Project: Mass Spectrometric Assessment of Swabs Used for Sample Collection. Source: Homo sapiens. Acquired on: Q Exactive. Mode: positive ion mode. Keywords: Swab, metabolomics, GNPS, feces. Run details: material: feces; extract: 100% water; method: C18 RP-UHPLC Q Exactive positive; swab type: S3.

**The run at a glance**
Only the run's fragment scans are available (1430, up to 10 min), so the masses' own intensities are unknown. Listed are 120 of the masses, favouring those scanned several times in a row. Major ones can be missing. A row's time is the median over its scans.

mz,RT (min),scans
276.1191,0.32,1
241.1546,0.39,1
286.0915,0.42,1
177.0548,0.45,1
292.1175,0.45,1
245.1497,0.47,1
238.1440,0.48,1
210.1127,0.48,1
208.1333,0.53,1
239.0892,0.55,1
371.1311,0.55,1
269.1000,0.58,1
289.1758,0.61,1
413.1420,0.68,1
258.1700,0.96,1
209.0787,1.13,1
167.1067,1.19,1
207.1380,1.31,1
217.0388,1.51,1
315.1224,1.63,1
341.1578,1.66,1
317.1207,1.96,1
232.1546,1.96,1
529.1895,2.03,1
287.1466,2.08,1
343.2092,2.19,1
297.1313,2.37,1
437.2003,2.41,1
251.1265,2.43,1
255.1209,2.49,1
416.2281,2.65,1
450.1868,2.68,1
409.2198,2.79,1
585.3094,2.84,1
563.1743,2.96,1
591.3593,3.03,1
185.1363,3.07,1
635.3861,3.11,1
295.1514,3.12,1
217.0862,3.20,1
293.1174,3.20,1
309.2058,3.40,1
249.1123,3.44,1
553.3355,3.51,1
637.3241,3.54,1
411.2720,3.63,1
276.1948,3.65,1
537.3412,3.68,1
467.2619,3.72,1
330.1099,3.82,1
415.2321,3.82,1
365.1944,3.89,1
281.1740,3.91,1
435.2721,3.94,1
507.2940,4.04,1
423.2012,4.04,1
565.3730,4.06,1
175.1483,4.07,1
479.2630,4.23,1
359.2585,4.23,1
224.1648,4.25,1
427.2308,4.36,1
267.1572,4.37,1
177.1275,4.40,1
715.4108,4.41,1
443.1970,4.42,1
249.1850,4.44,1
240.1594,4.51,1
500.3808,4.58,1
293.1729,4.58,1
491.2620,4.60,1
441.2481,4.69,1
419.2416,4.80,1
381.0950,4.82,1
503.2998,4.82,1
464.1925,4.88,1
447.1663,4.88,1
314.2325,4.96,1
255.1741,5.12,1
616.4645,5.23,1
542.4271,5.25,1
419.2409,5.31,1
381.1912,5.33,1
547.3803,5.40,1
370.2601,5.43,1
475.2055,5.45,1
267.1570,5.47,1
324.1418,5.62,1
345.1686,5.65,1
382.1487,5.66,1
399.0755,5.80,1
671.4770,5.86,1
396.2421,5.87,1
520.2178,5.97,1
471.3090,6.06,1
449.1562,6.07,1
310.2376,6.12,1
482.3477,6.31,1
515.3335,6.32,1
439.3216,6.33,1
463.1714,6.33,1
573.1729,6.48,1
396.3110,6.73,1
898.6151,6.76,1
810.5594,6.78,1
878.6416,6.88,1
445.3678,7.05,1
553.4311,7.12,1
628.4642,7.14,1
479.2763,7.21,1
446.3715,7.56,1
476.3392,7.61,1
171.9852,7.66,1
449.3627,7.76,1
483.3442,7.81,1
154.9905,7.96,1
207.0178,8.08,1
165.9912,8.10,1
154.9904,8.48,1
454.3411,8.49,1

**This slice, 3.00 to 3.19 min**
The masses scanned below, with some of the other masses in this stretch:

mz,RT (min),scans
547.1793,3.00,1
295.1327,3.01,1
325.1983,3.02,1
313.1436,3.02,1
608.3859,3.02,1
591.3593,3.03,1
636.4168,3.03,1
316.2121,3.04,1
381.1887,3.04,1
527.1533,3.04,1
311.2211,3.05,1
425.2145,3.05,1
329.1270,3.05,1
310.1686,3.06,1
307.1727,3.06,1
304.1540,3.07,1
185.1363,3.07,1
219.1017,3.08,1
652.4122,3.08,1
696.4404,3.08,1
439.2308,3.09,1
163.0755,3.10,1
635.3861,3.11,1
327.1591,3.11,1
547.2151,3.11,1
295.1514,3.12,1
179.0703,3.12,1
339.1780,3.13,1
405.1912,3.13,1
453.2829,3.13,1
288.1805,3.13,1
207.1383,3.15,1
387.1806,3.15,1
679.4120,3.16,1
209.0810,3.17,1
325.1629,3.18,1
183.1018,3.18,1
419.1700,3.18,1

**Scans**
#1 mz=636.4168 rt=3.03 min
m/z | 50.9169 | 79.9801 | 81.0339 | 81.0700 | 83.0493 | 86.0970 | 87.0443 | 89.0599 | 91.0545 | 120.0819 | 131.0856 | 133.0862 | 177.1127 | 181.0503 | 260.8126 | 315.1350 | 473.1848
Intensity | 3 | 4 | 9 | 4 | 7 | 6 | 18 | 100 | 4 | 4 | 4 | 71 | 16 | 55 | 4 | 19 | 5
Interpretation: Tentative composition C28H62NO14+.
Assigned peaks:
  81.0339 C5H5O+
  81.0700 C6H9+
  83.0493 C5H7O+
  87.0443 C4H7O2+
  89.0599 C4H9O2+
  131.0856 C10H11+
  133.0862 C6H13O3+
  177.1127 C8H17O4+
  181.0503 C9H9O4+
Structure candidates for C28H58O14 [M+NH4]+, most likely first:
  0.14 OCCOCCOCCOCCOCCOCCOCCCCOCCOCCOCCOCCOCCOCCO (in silico)
  0.86 other

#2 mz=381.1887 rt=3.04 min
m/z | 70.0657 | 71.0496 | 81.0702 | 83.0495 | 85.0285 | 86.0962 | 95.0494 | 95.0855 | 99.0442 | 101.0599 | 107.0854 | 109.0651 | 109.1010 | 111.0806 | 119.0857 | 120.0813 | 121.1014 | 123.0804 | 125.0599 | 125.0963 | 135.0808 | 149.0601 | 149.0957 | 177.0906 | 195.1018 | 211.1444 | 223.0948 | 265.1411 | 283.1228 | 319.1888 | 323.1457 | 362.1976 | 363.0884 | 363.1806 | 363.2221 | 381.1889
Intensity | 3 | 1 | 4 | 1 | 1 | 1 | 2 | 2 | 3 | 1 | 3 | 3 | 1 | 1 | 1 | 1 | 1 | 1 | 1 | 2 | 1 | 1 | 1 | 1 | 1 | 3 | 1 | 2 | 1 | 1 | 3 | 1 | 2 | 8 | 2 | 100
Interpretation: By mass alone: 135.0808 C9H11O+, 125.0963 C8H13O+, 125.0599 C7H9O2+, 123.0804 C8H11O+, 121.1014 C9H13+, 120.0813 C8H10N+, 119.0857 C9H11+, 111.0806 C7H11O+, 109.1010 C8H13+, 109.0651 C7H9O+, 107.0854 C8H11+, 101.0599 C5H9O2+, 99.0442 C5H7O2+, 95.0855 C7H11+, 95.0494 C6H7O+, 86.0962 C5H12N+, 85.0285 C4H5O2+, 83.0495 C5H7O+, 81.0702 C6H9+, 71.0496 C4H7O+, 70.0657 C4H8N+. Formula: undetermined. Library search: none.

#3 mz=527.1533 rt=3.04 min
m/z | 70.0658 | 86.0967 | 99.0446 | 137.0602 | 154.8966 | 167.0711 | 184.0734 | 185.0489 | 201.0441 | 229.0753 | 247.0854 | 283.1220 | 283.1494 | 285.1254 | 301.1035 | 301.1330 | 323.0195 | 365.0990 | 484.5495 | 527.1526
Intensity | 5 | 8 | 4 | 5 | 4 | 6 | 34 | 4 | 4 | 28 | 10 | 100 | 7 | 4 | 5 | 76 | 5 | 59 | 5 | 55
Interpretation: By mass alone: 167.0711 C9H11O3+, 86.0967 C5H12N+. Formula: undetermined. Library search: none.

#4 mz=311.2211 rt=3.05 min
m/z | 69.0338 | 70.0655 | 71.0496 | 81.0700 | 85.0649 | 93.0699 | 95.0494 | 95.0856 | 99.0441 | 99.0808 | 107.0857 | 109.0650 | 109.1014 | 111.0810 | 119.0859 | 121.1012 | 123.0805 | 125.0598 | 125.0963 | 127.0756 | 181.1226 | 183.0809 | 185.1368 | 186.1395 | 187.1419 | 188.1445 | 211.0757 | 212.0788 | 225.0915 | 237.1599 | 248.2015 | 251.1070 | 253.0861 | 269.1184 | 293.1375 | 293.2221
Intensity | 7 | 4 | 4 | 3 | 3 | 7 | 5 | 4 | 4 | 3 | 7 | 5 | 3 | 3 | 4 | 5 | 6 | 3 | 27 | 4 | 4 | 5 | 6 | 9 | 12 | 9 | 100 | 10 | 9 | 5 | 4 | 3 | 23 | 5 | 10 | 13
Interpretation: The ion is C18H31O4+. This scan alone may not settle the call. Much of the strong signal is not assigned to this ion.

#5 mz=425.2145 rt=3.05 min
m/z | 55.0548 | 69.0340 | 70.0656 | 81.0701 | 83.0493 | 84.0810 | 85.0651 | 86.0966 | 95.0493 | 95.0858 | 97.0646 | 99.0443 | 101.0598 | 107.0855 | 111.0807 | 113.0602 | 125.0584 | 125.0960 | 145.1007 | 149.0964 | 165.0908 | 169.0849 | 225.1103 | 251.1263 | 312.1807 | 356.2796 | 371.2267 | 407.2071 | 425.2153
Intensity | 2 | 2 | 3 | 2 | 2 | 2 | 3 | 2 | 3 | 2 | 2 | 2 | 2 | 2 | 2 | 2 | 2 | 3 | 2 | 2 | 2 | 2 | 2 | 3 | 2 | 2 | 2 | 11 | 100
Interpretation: By mass alone: 149.0964 C10H13O+, 113.0602 C6H9O2+, 111.0807 C7H11O+, 107.0855 C8H11+, 101.0598 C5H9O2+, 99.0443 C5H7O2+, 95.0858 C7H11+, 95.0493 C6H7O+, 86.0966 C5H12N+, 85.0651 C5H9O+, 84.0810 C5H10N+, 83.0493 C5H7O+, 81.0701 C6H9+, 70.0656 C4H8N+, 69.0340 C4H5O+, 55.0548 C4H7+. Formula: undetermined. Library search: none.

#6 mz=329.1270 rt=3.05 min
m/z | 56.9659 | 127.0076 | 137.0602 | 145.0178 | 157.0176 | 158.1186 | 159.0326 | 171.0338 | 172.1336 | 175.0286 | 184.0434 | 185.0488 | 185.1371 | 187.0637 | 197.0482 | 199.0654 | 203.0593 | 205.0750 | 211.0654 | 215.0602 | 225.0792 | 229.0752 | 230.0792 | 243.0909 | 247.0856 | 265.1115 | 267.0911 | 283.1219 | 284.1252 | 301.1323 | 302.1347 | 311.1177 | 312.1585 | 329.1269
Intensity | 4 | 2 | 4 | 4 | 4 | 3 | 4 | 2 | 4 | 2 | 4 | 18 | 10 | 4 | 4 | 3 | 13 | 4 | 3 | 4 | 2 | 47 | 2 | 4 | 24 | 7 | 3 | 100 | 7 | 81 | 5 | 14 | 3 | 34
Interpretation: Likely metal adduct ion.

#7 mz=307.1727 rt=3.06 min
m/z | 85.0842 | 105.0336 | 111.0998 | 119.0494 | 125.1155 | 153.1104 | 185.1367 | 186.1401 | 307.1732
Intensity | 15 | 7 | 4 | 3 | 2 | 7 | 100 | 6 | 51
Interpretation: Candidate ion formulas, none certain: C18H27O2S+ 0.59. If C18H27O2S+: fragments: 185.1367 C11H21S+, 105.0336 C7H5O+. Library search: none.

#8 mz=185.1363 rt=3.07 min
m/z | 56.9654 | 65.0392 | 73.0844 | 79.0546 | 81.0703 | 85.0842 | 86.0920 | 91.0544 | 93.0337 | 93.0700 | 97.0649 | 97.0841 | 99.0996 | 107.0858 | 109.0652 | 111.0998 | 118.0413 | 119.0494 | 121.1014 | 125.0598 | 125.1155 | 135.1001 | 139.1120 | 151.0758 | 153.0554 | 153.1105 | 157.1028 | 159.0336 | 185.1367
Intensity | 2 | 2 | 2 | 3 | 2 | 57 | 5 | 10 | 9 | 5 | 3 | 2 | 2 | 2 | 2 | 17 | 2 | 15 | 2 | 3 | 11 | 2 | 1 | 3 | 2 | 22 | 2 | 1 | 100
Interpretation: Neutral losses: CH4O to 153.1105, C2H4O2 to 125.1155. Formula: undetermined. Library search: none.

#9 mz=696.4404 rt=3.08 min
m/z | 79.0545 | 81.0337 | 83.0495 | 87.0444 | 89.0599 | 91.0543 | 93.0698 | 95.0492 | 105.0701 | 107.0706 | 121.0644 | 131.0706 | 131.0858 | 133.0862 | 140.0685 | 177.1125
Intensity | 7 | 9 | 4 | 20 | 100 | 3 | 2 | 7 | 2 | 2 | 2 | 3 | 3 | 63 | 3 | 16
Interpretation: Tentatively HO-PEG15-OH, OCCOCCOCCOCCOCCOCCOCCOCCOCCOCCOCCOCCOCCOCCOCCO (C30H62O16, [M+NH4]+).
Assigned peaks:
  79.0545 C6H7+
  81.0337 C5H5O+
  83.0495 C5H7O+
  87.0444 C4H7O2+
  89.0599 C4H9O2+
  95.0492 C6H7O+
  133.0862 C6H13O3+
  177.1125 C8H17O4+
Structure candidates for C30H62O16 [M+NH4]+, most likely first:
  0.57 HO-PEG15-OH, OCCOCCOCCOCCOCCOCCOCCOCCOCCOCCOCCOCCOCCOCCOCCO
  0.43 other

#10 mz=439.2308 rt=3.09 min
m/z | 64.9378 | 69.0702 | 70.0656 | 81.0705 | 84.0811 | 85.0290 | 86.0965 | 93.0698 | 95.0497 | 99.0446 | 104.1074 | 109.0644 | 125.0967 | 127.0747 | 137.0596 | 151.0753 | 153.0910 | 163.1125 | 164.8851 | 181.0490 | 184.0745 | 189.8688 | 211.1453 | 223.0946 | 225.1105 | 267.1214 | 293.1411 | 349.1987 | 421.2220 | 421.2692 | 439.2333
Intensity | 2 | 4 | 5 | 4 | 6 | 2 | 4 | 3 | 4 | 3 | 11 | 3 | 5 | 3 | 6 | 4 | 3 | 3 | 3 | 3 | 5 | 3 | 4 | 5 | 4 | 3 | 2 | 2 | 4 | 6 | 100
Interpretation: Neutral losses: H2O to 421.2220. By mass alone: 163.1125 C11H15O+, 125.0967 C8H13O+, 104.1074 C5H14NO+, 99.0446 C5H7O2+, 95.0497 C6H7O+, 93.0698 C7H9+, 86.0965 C5H12N+, 85.0290 C4H5O2+, 84.0811 C5H10N+, 81.0705 C6H9+, 70.0656 C4H8N+, 69.0702 C5H9+. Formula: undetermined. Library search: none.

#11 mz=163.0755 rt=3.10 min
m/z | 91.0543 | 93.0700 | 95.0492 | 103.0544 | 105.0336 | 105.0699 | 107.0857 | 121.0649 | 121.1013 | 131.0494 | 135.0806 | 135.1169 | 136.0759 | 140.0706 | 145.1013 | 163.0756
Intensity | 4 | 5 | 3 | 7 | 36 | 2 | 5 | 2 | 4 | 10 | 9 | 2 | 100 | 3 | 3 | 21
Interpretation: The ion is C10H11O2+. Much of the strong signal is not assigned to this ion.

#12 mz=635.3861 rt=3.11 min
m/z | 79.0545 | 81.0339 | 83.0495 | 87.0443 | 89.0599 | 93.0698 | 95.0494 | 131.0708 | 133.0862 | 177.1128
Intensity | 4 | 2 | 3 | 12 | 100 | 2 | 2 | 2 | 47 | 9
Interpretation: [M+H]+ of C28H58O15; probably HO-PEG14-OH, OCCOCCOCCOCCOCCOCCOCCOCCOCCOCCOCCOCCOCCOCCO or a near isomer. Likely class: Organooxygen compounds.
Assigned peaks:
  87.0443 C4H7O2+
  89.0599 C4H9O2+
  133.0862 C6H13O3+
  177.1128 C8H17O4+
Structure candidates for C28H58O15 [M+H]+, most likely first:
  0.41 HO-PEG14-OH, OCCOCCOCCOCCOCCOCCOCCOCCOCCOCCOCCOCCOCCOCCO
  0.59 other

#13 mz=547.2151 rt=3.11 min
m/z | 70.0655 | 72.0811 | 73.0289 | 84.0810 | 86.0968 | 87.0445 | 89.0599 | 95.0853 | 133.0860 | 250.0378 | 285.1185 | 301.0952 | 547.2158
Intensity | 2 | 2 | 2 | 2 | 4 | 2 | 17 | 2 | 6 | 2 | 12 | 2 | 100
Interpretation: By mass alone: 133.0860 C6H13O3+, 95.0853 C7H11+, 89.0599 C4H9O2+, 87.0445 C4H7O2+, 86.0968 C5H12N+, 84.0810 C5H10N+, 73.0289 C3H5O2+, 72.0811 C4H10N+, 70.0655 C4H8N+. Formula: undetermined. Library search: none.

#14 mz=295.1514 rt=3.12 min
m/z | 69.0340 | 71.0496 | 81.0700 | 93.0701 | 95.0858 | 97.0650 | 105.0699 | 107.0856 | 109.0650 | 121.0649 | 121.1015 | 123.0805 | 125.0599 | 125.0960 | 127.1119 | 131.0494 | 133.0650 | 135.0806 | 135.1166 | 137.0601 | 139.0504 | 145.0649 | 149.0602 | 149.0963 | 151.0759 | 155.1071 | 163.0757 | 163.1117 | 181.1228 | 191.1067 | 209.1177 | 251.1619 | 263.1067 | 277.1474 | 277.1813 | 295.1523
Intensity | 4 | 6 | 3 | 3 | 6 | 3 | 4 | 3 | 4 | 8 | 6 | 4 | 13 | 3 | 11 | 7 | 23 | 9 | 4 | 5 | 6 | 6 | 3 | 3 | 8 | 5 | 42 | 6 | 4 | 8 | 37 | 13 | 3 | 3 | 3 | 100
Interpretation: Ion C14H24NaO5+, likely [M+Na]+ of C14H24O5; structure open.
Assigned peaks:
  69.0340 C4H5O+
  71.0496 C4H7O+
  81.0700 C6H9+
  93.0701 C7H9+
  95.0858 C7H11+
  97.0650 C6H9O+
  105.0699 C8H9+
  107.0856 C8H11+
  109.0650 C7H9O+
  121.0649 C8H9O+
  121.1015 C9H13+
  123.0805 C8H11O+
  125.0599 C7H9O2+
  125.0960 C8H13O+
  127.1119 C8H15O+
  131.0494 C9H7O+
  133.0650 C9H9O+
  135.0806 C9H11O+
  135.1166 C10H15+
  137.0601 C8H9O2+
  145.0649 C10H9O+
  149.0602 C9H9O2+
  149.0963 C10H13O+
  151.0759 C9H11O2+
  155.1071 C9H15O2+
  163.1117 C11H15O+
  181.1228 C11H17O2+
  191.1067 C12H15O2+
  209.1177 C12H17O3+
  251.1619 C13H24NaO3+ loss of CO2
  295.1523 C14H24NaO5+ (precursor)

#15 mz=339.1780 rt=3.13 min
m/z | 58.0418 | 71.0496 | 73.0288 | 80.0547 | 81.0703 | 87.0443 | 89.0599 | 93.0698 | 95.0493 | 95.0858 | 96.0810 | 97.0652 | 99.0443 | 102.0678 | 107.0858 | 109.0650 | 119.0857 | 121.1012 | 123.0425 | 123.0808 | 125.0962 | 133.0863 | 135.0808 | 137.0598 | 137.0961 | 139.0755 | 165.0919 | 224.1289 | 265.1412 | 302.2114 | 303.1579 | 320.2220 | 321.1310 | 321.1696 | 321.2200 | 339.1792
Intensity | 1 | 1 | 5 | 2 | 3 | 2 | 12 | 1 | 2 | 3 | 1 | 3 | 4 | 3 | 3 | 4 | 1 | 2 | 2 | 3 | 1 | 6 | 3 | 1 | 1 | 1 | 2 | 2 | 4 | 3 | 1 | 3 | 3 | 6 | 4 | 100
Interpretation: Neutral losses: 2 H2O to 303.1579. By mass alone: 137.0961 C9H13O+, 135.0808 C9H11O+, 133.0863 C6H13O3+, 125.0962 C8H13O+, 123.0808 C8H11O+, 121.1012 C9H13+, 119.0857 C9H11+, 109.0650 C7H9O+, 107.0858 C8H11+, 99.0443 C5H7O2+, 97.0652 C6H9O+, 96.0810 C6H10N+, 95.0858 C7H11+, 95.0493 C6H7O+, 93.0698 C7H9+, 89.0599 C4H9O2+, 87.0443 C4H7O2+, 81.0703 C6H9+, 73.0288 C3H5O2+, 71.0496 C4H7O+. Formula: undetermined. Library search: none.

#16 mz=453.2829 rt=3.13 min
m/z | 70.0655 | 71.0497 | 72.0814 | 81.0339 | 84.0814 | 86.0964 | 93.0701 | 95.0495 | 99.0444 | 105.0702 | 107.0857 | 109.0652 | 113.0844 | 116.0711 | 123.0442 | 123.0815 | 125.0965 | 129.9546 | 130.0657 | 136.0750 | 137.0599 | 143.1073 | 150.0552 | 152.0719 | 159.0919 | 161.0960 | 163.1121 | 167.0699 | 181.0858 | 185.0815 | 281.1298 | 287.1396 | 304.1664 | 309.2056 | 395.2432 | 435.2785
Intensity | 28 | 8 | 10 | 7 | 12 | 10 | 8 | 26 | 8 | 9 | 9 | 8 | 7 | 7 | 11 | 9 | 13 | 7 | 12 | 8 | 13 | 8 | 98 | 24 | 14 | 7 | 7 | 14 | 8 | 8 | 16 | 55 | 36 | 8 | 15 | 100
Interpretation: By mass alone: 163.1121 C11H15O+, 159.0919 C10H11N2+, 143.1073 C8H15O2+, 130.0657 C9H8N+, 125.0965 C8H13O+, 123.0442 C7H7O2+, 116.0711 C5H10NO2+, 109.0652 C7H9O+, 107.0857 C8H11+, 105.0702 C8H9+, 99.0444 C5H7O2+, 95.0495 C6H7O+, 93.0701 C7H9+, 86.0964 C5H12N+, 84.0814 C5H10N+, 81.0339 C5H5O+, 72.0814 C4H10N+, 71.0497 C4H7O+, 70.0655 C4H8N+. Formula: undetermined. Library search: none.

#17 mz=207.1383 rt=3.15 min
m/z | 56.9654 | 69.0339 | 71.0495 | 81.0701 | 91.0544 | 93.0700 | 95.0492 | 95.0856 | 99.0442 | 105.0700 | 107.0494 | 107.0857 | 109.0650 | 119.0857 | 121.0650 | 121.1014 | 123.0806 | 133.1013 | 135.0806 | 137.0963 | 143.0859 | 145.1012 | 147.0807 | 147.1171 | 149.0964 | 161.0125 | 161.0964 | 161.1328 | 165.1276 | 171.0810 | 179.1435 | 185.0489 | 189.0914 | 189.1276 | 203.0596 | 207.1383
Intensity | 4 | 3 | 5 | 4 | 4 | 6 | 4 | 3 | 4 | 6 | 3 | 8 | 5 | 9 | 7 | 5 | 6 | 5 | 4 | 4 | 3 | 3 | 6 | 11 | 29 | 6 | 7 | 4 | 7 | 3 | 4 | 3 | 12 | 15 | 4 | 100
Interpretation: Ion C13H19O2+, likely [M+H]+ of C13H18O2; structure open.
Assigned peaks:
  69.0339 C4H5O+
  71.0495 C4H7O+
  81.0701 C6H9+
  91.0544 C7H7+
  93.0700 C7H9+
  95.0492 C6H7O+
  95.0856 C7H11+
  99.0442 C5H7O2+
  105.0700 C8H9+
  107.0494 C7H7O+
  107.0857 C8H11+
  109.0650 C7H9O+ loss of C6H10O
  119.0857 C9H11+ loss of C4H8O2
  121.0650 C8H9O+ loss of C5H10O
  121.1014 C9H13+ loss of C4H6O2
  123.0806 C8H11O+ loss of C5H8O
  133.1013 C10H13+ loss of C3H6O2
  135.0806 C9H11O+ loss of C4H8O
  137.0963 C9H13O+ loss of C4H6O
  143.0859 C11H11+
  145.1012 C11H13+ loss of C2H6O2
  147.0807 C10H11O+ loss of C3H8O
  147.1171 C11H15+ loss of C2H4O2
  149.0964 C10H13O+ loss of C3H6O
  161.0964 C11H13O+ loss of C2H6O
  161.1328 C12H17+ loss of CH2O2
  165.1276 C11H17O+ loss of C2H2O
  179.1435 C12H19O+ loss of CO
  189.1276 C13H17O+ loss of H2O
  207.1383 C13H19O2+ (precursor)
Structure candidates for C13H18O2 [M+H]+, most likely first:
  0.07 4-Oxo-b-ionone, CC(=O)C=CC1=C(C)C(=O)CCC1(C)C
  0.06 CC1=CCC2(O1)C(C)=CC(=O)CC2(C)C
  0.05 3,5,5-trimethyl-4-[(E)-3-oxobut-1-enyl]cyclohex-3-en-1-one, CC(=O)C=CC1=C(C)CC(=O)CC1(C)C
  0.82 other

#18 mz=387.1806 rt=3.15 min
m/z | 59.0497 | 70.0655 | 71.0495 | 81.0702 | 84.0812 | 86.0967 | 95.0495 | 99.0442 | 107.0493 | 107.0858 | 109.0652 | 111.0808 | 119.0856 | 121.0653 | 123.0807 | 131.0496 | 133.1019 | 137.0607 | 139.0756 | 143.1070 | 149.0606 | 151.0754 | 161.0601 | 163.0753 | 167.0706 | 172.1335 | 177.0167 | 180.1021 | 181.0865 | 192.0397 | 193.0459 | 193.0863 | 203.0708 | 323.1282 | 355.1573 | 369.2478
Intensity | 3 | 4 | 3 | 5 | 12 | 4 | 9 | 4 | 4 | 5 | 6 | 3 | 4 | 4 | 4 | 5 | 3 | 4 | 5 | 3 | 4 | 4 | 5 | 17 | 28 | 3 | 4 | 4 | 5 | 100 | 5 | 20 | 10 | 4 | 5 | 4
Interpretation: By mass alone: 109.0652 C7H9O+, 107.0858 C8H11+, 95.0495 C6H7O+, 84.0812 C5H10N+, 81.0702 C6H9+. Formula: undetermined. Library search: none.

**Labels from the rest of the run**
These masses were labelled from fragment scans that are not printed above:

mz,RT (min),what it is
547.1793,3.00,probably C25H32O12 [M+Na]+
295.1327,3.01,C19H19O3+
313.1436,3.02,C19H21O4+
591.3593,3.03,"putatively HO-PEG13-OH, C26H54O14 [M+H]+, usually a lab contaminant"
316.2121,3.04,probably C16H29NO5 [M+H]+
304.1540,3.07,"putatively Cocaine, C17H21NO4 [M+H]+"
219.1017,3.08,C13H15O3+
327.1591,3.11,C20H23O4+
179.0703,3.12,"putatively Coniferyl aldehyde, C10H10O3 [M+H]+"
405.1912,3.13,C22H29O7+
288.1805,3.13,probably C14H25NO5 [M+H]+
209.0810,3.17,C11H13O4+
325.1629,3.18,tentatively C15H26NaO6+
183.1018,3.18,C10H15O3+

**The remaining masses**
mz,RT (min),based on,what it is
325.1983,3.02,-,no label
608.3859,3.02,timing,"probably [M+NH4]+ of the molecule that gives 591.3593 (putatively HO-PEG13-OH), usually a lab contaminant"
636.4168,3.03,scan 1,tentatively C28H62NO14+
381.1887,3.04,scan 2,no label
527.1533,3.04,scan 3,no label
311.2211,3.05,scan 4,probably C18H31O4+ (the spectrum may be mixed)
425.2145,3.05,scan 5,no label
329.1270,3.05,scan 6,probably a metal adduct ion
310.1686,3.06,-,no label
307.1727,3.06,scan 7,no label
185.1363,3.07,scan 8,no label
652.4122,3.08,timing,"probably [M+NH4]+ of the molecule that gives 635.3861 (likely HO-PEG14-OH or an isomer), usually a lab contaminant"
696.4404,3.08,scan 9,"tentatively HO-PEG15-OH, C30H62O16 [M+NH4]+, usually a lab contaminant"
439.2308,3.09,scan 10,no label
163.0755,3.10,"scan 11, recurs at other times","probably C10H11O2+ (the spectrum may be mixed) (perhaps background, or a peak's tail)"
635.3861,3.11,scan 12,"likely HO-PEG14-OH or an isomer, C28H58O15 [M+H]+, usually a lab contaminant"
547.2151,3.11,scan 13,no label
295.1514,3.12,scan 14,probably C14H24O5 [M+Na]+
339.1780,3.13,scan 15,no label
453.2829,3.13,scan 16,no label
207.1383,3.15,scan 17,probably C13H18O2 [M+H]+
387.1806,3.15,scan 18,no label
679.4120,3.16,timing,"probably [M+H]+ of the molecule that gives 696.4404 (tentatively HO-PEG15-OH), usually a lab contaminant"
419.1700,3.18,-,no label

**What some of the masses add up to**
- At 3.03 min, 2 masses probably come from one molecule, putatively HO-PEG13-OH (C26H54O14), usually a lab contaminant: 591.3593 [M+H]+ and 608.3859 [M+NH4]+.
- At 3.08 min, 2 masses probably come from one molecule, tentatively HO-PEG15-OH (C30H62O16), usually a lab contaminant: 696.4404 [M+NH4]+ and 679.4120 [M+H]+.
- At 3.11 min, 2 masses probably come from one molecule, likely HO-PEG14-OH or an isomer (C28H58O15), usually a lab contaminant: 635.3861 [M+H]+ and 652.4122 [M+NH4]+.